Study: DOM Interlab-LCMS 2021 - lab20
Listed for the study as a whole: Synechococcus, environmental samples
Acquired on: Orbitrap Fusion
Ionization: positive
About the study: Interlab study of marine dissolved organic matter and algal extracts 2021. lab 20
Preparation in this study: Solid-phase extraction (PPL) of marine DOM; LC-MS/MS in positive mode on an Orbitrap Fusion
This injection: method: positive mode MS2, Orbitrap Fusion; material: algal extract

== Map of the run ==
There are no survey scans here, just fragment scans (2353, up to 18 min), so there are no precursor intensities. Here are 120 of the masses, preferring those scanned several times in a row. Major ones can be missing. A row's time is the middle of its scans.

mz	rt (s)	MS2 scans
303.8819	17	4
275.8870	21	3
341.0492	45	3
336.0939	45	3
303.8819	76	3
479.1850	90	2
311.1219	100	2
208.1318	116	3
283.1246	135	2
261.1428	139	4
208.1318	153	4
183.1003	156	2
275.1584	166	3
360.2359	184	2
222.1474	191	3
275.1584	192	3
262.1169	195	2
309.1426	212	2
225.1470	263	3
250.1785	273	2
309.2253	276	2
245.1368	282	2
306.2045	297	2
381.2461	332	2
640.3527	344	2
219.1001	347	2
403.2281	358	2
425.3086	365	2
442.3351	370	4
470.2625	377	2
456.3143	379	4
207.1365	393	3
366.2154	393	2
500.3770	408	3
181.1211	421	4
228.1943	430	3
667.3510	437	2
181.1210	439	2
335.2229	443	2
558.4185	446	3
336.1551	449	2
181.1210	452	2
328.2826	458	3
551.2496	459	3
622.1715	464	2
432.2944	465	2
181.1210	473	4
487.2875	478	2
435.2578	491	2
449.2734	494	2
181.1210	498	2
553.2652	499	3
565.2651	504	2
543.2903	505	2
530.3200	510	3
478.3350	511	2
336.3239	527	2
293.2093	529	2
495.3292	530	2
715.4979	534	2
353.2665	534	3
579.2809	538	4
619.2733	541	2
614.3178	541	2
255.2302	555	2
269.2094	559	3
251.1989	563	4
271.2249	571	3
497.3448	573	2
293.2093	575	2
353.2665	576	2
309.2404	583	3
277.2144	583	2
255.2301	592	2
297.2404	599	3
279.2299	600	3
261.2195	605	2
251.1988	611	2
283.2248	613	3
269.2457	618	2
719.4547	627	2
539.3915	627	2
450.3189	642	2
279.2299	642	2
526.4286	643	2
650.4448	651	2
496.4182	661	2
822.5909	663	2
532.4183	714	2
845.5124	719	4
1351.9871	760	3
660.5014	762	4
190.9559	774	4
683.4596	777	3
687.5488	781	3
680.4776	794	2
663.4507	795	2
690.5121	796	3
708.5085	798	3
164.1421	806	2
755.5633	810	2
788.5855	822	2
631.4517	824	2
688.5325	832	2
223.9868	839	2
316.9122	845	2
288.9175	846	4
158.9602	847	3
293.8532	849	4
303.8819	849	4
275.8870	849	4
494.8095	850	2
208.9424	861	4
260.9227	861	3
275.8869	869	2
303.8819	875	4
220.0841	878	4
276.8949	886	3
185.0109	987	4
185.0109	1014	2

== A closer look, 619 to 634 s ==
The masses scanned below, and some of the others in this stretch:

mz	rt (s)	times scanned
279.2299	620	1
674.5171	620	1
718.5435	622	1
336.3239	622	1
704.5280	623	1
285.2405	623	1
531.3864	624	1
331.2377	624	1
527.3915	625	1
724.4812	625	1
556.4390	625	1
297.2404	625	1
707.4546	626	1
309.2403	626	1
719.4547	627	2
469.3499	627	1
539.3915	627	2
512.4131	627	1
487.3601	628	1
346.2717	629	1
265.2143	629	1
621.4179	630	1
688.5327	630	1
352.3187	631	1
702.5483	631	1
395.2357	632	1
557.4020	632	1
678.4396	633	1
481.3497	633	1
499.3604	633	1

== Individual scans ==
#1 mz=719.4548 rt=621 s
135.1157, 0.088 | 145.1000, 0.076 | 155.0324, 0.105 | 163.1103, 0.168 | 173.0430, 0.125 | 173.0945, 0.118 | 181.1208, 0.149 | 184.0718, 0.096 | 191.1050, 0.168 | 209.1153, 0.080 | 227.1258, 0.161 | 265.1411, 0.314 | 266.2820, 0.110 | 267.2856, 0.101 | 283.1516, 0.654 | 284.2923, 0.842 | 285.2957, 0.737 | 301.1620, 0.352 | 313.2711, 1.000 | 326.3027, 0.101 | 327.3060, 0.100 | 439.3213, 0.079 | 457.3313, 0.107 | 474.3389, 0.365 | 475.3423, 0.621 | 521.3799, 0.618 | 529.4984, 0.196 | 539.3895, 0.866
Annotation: Small ions: 173.0430 C7H9O5+, 163.1103 C11H15O+, 155.0324 C7H7O4+, 145.1000 C11H13+, 135.1157 C10H15+. No formula scored well. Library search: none.

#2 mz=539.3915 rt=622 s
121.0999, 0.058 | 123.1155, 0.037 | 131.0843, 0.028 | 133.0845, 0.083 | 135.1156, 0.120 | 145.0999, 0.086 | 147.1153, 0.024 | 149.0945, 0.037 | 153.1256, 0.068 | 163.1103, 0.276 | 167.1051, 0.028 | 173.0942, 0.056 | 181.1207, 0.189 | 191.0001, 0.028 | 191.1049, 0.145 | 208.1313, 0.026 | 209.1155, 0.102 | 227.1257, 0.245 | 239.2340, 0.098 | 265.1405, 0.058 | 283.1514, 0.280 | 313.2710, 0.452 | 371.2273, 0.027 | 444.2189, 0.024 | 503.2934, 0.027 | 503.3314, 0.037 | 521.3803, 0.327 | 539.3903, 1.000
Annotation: Ion formula probably C31H55O7+. Estimated probability 0.53.
Peaks:
  539.3903 = precursor
  521.3803 = C31H53O6+ loss of H2O
  313.2710 = C19H37O3+
  283.1514 = C15H23O5+
  265.1405 = C15H21O4+
  239.2340 = C16H31O+
  227.1257 = C12H19O4+
  209.1155 = C12H17O3+
  191.1049 = C12H15O2+
  181.1207 = C11H17O2+
  173.0942 = C12H13O+
  167.1051 = C10H15O2+
  163.1103 = C11H15O+
  153.1256 = C10H17O+
  149.0945 = C10H13O+
  147.1153 = C11H15+
  145.0999 = C11H13+
  135.1156 = C10H15+
  131.0843 = C10H11+
  123.1155 = C9H15+
  121.0999 = C9H13+

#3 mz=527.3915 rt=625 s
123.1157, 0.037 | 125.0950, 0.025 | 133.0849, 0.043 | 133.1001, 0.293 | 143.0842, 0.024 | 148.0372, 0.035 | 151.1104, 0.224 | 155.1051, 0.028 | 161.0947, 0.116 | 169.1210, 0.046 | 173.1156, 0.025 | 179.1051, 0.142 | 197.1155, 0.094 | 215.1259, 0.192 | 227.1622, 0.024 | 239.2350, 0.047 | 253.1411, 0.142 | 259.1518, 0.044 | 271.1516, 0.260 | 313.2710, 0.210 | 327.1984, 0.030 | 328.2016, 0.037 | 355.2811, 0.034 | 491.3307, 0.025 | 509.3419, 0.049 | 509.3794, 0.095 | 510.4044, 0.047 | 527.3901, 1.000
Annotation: Precursor loses H2O to 509.3794. Formula candidates: C30H55O7+, score 0.87. The first would be C30H54O7 as [M+H]+. If C30H55O7+: peaks explained: 509.3794 C30H53O6+, 355.2811 C21H39O4+, 313.2710 C19H37O3+, 271.1516 C14H23O5+, 259.1518 C13H23O5+, 253.1411 C14H21O4+, 239.2350 C16H31O+, 227.1622 C13H23O3+, 215.1259 C11H19O4+, 197.1155 C11H17O3+, 179.1051 C11H15O2+, 173.1156 C9H17O3+, 169.1210 C10H17O2+, 161.0947 C11H13O+, 155.1051 C9H15O2+, 151.1104 C10H15O+, 143.0842 C11H11+, 133.1001 C10H13+, 125.0950 C8H13O+, 123.1157 C9H15+. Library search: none.

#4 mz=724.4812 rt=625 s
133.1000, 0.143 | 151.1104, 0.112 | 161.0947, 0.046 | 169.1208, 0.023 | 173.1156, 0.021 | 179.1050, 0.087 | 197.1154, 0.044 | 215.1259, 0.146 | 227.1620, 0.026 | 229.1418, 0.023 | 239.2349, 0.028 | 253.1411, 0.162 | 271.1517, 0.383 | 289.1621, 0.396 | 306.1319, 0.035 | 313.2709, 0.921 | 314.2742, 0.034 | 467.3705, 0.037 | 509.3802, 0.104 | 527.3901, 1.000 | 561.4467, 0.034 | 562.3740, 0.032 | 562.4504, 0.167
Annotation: A weak lead: MGDG 27:1;O3, C36H66O13, [M+NH4]+. Estimated probability 0.87.
Peaks:
  527.3901 = C30H55O7+
  313.2709 = C19H37O3+
  289.1621 = C14H25O6+
  271.1517 = C14H23O5+
  253.1411 = C14H21O4+
  215.1259 = C11H19O4+
  197.1154 = C11H17O3+
  179.1050 = C11H15O2+
  161.0947 = C11H13O+
  151.1104 = C10H15O+
  133.1000 = C10H13+

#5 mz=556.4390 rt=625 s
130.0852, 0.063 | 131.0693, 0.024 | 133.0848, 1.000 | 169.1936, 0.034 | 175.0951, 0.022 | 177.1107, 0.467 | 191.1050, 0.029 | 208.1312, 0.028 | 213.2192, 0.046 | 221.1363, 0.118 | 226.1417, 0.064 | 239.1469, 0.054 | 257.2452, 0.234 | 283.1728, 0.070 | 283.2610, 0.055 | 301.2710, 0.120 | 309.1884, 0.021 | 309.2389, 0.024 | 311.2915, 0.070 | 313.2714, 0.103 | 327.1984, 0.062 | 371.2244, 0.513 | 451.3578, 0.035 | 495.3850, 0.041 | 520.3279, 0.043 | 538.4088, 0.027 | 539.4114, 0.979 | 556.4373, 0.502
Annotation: Tentatively Octaethylene glycol monododecyl ether, CCCCCCCCCCCCOCCOCCOCCOCCOCCOCCOCCOCCO or a related isomer (C28H58O9, [M+NH4]+). Estimated probability 0.56. Likely class: Organooxygen compounds.
Peaks:
  556.4373 = precursor
  539.4114 = C28H59O9+ loss of NH3
  495.3850 = C26H55O8+ loss of C2H7NO
  371.2244 = C16H35O9+
  327.1984 = C14H31O8+
  301.2710 = C18H37O3+
  283.2610 = C18H35O2+
  283.1728 = C12H27O7+
  257.2452 = C16H33O2+
  239.1469 = C10H23O6+
  226.1417 = C12H20NO3+
  221.1363 = C10H21O5+
  213.2192 = C14H29O+
  177.1107 = C8H17O4+
  133.0848 = C6H13O3+

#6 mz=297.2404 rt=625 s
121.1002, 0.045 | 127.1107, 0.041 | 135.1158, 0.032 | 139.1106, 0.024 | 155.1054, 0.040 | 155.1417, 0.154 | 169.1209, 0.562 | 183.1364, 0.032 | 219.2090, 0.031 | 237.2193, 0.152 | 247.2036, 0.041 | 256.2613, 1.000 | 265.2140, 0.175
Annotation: Ion C18H33O3+, likely [M+H]+ of C18H32O3; structure open. Estimated probability 0.81.
Peaks:
  265.2140 = C17H29O2+ loss of CH4O
  247.2036 = C17H27O+
  237.2193 = C16H29O+ loss of C2H4O2
  169.1209 = C10H17O2+
  155.1417 = C10H19O+
  127.1107 = C8H15O+
  121.1002 = C9H13+

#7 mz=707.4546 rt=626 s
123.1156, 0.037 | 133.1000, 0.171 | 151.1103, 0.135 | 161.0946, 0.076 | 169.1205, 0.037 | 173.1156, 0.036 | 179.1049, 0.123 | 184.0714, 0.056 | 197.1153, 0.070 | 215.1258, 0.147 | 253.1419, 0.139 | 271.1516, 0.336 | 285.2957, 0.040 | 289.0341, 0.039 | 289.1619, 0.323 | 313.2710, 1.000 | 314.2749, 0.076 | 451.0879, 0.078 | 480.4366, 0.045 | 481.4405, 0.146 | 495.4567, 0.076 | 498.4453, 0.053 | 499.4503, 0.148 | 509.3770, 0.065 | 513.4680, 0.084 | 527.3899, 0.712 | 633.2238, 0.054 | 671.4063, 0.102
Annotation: Comes out with scan 4, and together they fit one molecule, C36H66O13, as [M+NH4]+ there and [M+H]+ here. So this ion is probably C36H67O13+.
Peaks:
  527.3899 = C30H55O7+
  313.2710 = C19H37O3+
  289.1619 = C14H25O6+
  271.1516 = C14H23O5+
  253.1419 = C14H21O4+
  215.1258 = C11H19O4+
  197.1153 = C11H17O3+
  179.1049 = C11H15O2+
  161.0946 = C11H13O+
  151.1103 = C10H15O+
  133.1000 = C10H13+

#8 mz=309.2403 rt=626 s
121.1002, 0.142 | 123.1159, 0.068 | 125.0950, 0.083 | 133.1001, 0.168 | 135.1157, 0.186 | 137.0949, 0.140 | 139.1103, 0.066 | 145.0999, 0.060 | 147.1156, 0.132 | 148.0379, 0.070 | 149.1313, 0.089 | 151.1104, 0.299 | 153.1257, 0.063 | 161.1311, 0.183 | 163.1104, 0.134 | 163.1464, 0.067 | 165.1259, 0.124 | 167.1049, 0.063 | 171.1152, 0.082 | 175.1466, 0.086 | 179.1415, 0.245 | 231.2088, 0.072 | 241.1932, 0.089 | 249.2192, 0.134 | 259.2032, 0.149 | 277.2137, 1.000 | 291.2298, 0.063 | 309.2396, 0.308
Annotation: Ion formula C19H33O3+; adduct and structure open. Estimated probability 1.00. Likely class: Fatty Acyls.
Peaks:
  309.2396 = precursor
  291.2298 = C19H31O2+ loss of H2O
  277.2137 = C18H29O2+ loss of CH4O
  259.2032 = C18H27O+
  249.2192 = C17H29O+ loss of C2H4O2
  241.1932 = C18H25+
  231.2088 = C17H27+ loss of C2H6O3
  179.1415 = C12H19O+
  175.1466 = C13H19+
  167.1049 = C10H15O2+
  165.1259 = C11H17O+
  163.1464 = C12H19+
  163.1104 = C11H15O+
  161.1311 = C12H17+
  153.1257 = C10H17O+
  151.1104 = C10H15O+
  149.1313 = C11H17+
  147.1156 = C11H15+
  145.0999 = C11H13+
  139.1103 = C9H15O+
  137.0949 = C9H13O+
  135.1157 = C10H15+
  133.1001 = C10H13+
  125.0950 = C8H13O+
  123.1159 = C9H15+
  121.1002 = C9H13+

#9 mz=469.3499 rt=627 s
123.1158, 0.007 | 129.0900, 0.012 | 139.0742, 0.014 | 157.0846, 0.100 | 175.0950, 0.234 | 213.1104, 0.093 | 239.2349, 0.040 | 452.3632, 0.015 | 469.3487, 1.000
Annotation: Ion formula probably C27H49O6+. Another ion of the same compound would help confirm this. Estimated probability 0.80.
Peaks:
  469.3487 = precursor
  239.2349 = C16H31O+
  213.1104 = C11H17O4+
  175.0950 = C8H15O4+
  157.0846 = C8H13O3+
  139.0742 = C8H11O2+
  129.0900 = C7H13O2+

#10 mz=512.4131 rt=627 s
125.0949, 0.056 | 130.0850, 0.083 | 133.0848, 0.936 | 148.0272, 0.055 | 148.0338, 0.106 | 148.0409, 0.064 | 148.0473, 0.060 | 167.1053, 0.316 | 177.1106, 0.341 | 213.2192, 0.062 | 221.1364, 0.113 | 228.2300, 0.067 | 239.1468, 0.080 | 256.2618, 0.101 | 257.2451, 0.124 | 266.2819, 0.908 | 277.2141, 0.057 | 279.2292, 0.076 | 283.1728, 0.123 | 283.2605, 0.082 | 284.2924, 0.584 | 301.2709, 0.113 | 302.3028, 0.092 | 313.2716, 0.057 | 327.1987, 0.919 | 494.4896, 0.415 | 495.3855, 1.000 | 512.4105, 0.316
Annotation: Ion formula probably C26H58NO8+. Estimated probability 0.88. Likely class: Organooxygen compounds.
Peaks:
  512.4105 = precursor
  495.3855 = C26H55O8+ loss of NH3
  327.1987 = C14H31O8+
  302.3028 = C18H40NO2+
  283.1728 = C12H27O7+
  279.2292 = C18H31O2+
  277.2141 = C18H29O2+
  266.2819 = C18H36N+
  257.2451 = C16H33O2+
  256.2618 = C16H34NO+
  239.1468 = C10H23O6+
  228.2300 = C14H30NO+
  221.1364 = C10H21O5+
  213.2192 = C14H29O+
  177.1106 = C8H17O4+
  167.1053 = C10H15O2+
  133.0848 = C6H13O3+
  125.0949 = C8H13O+

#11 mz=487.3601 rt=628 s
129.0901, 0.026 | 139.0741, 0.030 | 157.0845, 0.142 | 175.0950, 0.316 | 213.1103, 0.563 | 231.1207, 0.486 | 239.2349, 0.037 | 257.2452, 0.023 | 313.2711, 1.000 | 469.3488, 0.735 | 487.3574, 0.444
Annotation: Ion formula probably C27H51O7+.
Peaks:
  487.3574 = precursor
  469.3488 = C27H49O6+ loss of H2O
  313.2711 = C19H37O3+
  231.1207 = C11H19O5+
  213.1103 = C11H17O4+
  175.0950 = C8H15O4+
  157.0845 = C8H13O3+

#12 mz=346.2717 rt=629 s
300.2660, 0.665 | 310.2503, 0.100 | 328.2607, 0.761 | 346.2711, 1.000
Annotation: Ion formula C22H36NO2+; adduct and structure open. Estimated probability 1.00.
Peaks:
  346.2711 = precursor
  328.2607 = C22H34NO+ loss of H2O
  310.2503 = C22H32N+ loss of 2 H2O
  300.2660 = C21H34N+ loss of CH2O2

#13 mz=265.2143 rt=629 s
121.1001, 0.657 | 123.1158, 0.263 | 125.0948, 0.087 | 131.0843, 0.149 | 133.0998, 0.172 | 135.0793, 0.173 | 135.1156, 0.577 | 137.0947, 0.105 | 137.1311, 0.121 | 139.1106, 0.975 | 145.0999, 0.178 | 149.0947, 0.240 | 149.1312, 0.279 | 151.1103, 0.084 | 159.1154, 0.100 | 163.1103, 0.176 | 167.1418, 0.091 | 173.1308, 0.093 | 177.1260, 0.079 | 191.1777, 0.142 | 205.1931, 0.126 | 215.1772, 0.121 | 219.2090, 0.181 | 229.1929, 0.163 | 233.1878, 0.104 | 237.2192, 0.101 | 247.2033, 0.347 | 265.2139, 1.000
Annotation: Ion formula C17H29O2+; adduct and structure open. Estimated probability 1.00.
Peaks:
  265.2139 = precursor
  247.2033 = C17H27O+ loss of H2O
  237.2192 = C16H29O+ loss of CO
  233.1878 = C16H25O+ loss of CH4O
  229.1929 = C17H25+ loss of 2 H2O
  219.2090 = C16H27+ loss of CH2O2
  215.1772 = C16H23+
  205.1931 = C15H25+ loss of C2H4O2
  191.1777 = C14H23+ loss of C3H6O2
  177.1260 = C12H17O+ loss of C5H12O
  167.1418 = C11H19O+ loss of C6H10O
  163.1103 = C11H15O+
  151.1103 = C10H15O+
  149.1312 = C11H17+
  149.0947 = C10H13O+
  145.0999 = C11H13+
  139.1106 = C9H15O+
  137.1311 = C10H17+
  137.0947 = C9H13O+
  135.1156 = C10H15+
  135.0793 = C9H11O+
  133.0998 = C10H13+
  131.0843 = C10H11+
  125.0948 = C8H13O+
  123.1158 = C9H15+
  121.1001 = C9H13+

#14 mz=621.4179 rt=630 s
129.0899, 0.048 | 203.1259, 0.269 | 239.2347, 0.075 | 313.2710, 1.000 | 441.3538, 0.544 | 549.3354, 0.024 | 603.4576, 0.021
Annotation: Precursor loses C6H12O6 to 441.3538. Formula candidates: C32H61O11+, score 0.16. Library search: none.

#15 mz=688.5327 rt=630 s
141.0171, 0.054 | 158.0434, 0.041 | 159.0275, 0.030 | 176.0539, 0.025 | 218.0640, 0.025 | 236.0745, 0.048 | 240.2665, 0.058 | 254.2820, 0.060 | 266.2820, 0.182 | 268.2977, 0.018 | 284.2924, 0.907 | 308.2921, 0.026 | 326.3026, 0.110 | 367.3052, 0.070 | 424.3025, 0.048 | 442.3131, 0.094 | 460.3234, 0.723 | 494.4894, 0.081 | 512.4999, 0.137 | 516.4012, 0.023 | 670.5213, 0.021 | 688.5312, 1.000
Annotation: Tentatively alpha-glucuronyl ceramide, CCCCCCCCCCCCCCCC(O)C(COC1OC(C(=O)O)C(O)C(O)C1O)NC(=O)CCCCCCCCCCCCC or a related isomer (C38H73NO9, [M+H]+). Estimated probability 0.69.
Peaks:
  688.5312 = precursor
  512.4999 = C32H66NO3+
  494.4894 = C32H64NO2+
  460.3234 = C24H46NO7+
  442.3131 = C24H44NO6+
  326.3026 = C20H40NO2+
  284.2924 = C18H38NO+
  266.2820 = C18H36N+
  254.2820 = C17H36N+
  240.2665 = C16H34N+
  236.0745 = C8H14NO7+
  158.0434 = C6H8NO4+
  141.0171 = C6H5O4+

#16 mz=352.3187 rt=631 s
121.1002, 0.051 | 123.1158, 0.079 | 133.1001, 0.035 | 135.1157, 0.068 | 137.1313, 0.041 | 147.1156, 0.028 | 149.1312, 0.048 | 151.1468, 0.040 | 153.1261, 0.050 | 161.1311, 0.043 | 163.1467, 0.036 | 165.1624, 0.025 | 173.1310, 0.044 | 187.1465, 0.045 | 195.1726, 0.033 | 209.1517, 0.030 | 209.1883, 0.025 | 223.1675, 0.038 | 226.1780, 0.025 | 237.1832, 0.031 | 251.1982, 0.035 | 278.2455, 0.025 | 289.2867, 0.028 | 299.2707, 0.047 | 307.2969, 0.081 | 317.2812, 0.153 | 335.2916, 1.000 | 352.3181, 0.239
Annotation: Ion formula C22H42NO2+; adduct and structure open. Estimated probability 0.99.
Peaks:
  352.3181 = precursor
  335.2916 = C22H39O2+ loss of NH3
  317.2812 = C22H37O+ loss of H2O + NH3
  307.2969 = C21H39O+ loss of CH3NO
  299.2707 = C22H35+ loss of 2 H2O + NH3
  187.1465 = C14H19+
  173.1310 = C13H17+
  161.1311 = C12H17+
  153.1261 = C10H17O+
  149.1312 = C11H17+
  137.1313 = C10H17+
  135.1157 = C10H15+
  123.1158 = C9H15+
  121.1002 = C9H13+

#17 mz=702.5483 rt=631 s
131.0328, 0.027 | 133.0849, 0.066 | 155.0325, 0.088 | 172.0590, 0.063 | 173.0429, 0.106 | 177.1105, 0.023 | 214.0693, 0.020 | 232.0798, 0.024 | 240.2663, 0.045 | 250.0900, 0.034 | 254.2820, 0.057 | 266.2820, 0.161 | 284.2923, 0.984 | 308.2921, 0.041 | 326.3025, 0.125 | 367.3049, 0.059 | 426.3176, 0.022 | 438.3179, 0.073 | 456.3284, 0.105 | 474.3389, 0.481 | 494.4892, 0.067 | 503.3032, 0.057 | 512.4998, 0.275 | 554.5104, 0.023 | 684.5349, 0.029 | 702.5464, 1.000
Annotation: Ion formula probably C39H76NO9+. Estimated probability 0.59.
Peaks:
  702.5464 = precursor
  512.4998 = C32H66NO3+
  494.4892 = C32H64NO2+
  474.3389 = C25H48NO7+
  456.3284 = C25H46NO6+
  326.3025 = C20H40NO2+
  308.2921 = C20H38NO+
  284.2923 = C18H38NO+
  266.2820 = C18H36N+
  254.2820 = C17H36N+
  240.2663 = C16H34N+
  173.0429 = C7H9O5+
  172.0590 = C7H10NO4+
  155.0325 = C7H7O4+

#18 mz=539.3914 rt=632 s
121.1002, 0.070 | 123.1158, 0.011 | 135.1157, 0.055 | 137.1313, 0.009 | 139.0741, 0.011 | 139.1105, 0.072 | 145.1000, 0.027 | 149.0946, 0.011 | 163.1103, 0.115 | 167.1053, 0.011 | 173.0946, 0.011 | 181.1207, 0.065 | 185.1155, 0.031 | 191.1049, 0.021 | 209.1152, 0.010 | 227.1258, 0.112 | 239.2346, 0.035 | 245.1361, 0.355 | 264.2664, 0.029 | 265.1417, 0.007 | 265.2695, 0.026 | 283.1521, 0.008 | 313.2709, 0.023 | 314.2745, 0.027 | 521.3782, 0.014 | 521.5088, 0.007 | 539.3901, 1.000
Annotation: The ion is best explained as C31H55O7+.
Peaks:
  539.3901 = precursor
  313.2709 = C19H37O3+
  245.1361 = C12H21O5+
  239.2346 = C16H31O+
  227.1258 = C12H19O4+
  191.1049 = C12H15O2+
  185.1155 = C10H17O3+
  181.1207 = C11H17O2+
  163.1103 = C11H15O+
  145.1000 = C11H13+
  139.1105 = C9H15O+
  135.1157 = C10H15+
  121.1002 = C9H13+

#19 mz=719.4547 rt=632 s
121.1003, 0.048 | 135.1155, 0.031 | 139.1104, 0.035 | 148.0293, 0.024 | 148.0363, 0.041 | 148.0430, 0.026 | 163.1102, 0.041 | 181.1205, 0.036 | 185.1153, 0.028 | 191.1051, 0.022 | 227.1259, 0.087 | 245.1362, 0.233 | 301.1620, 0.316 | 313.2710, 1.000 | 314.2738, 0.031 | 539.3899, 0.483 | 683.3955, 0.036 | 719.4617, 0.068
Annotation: Formula candidates: C38H63N4O9+, score 0.14. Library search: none.

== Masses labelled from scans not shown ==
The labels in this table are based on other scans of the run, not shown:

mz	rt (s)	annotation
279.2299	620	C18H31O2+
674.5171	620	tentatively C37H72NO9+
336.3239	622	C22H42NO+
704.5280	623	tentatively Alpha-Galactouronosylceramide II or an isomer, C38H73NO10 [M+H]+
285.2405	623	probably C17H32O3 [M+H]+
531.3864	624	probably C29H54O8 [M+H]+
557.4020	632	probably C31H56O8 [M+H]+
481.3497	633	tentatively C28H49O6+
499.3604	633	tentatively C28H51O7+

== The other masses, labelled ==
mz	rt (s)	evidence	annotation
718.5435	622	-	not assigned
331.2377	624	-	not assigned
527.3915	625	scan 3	not assigned
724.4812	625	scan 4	tentatively MGDG 27:1;O3, C36H66O13 [M+NH4]+
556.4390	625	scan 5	tentatively Octaethylene glycol monododecyl ether or an isomer, C28H58O9 [M+NH4]+, usually a lab contaminant
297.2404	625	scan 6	probably C18H32O3 [M+H]+
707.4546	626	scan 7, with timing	probably [M+H]+ of the molecule that gives 724.4812 (tentatively MGDG 27:1;O3)
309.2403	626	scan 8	C19H33O3+
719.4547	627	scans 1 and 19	not assigned
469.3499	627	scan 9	tentatively C27H49O6+
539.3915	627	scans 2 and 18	tentatively C31H55O7+
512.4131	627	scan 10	tentatively C26H58NO8+
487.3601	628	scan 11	tentatively C27H51O7+
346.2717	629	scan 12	C22H36NO2+
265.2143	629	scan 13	C17H29O2+
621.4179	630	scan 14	not assigned
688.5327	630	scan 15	tentatively alpha-glucuronyl ceramide or an isomer, C38H73NO9 [M+H]+
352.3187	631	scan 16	C22H42NO2+
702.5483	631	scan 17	tentatively C39H76NO9+
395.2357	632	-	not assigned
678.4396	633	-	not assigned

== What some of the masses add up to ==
- At 625 s, 2 masses probably come from one molecule, tentatively MGDG 27:1;O3 (C36H66O13): 724.4812 [M+NH4]+ and 707.4546 [M+H]+.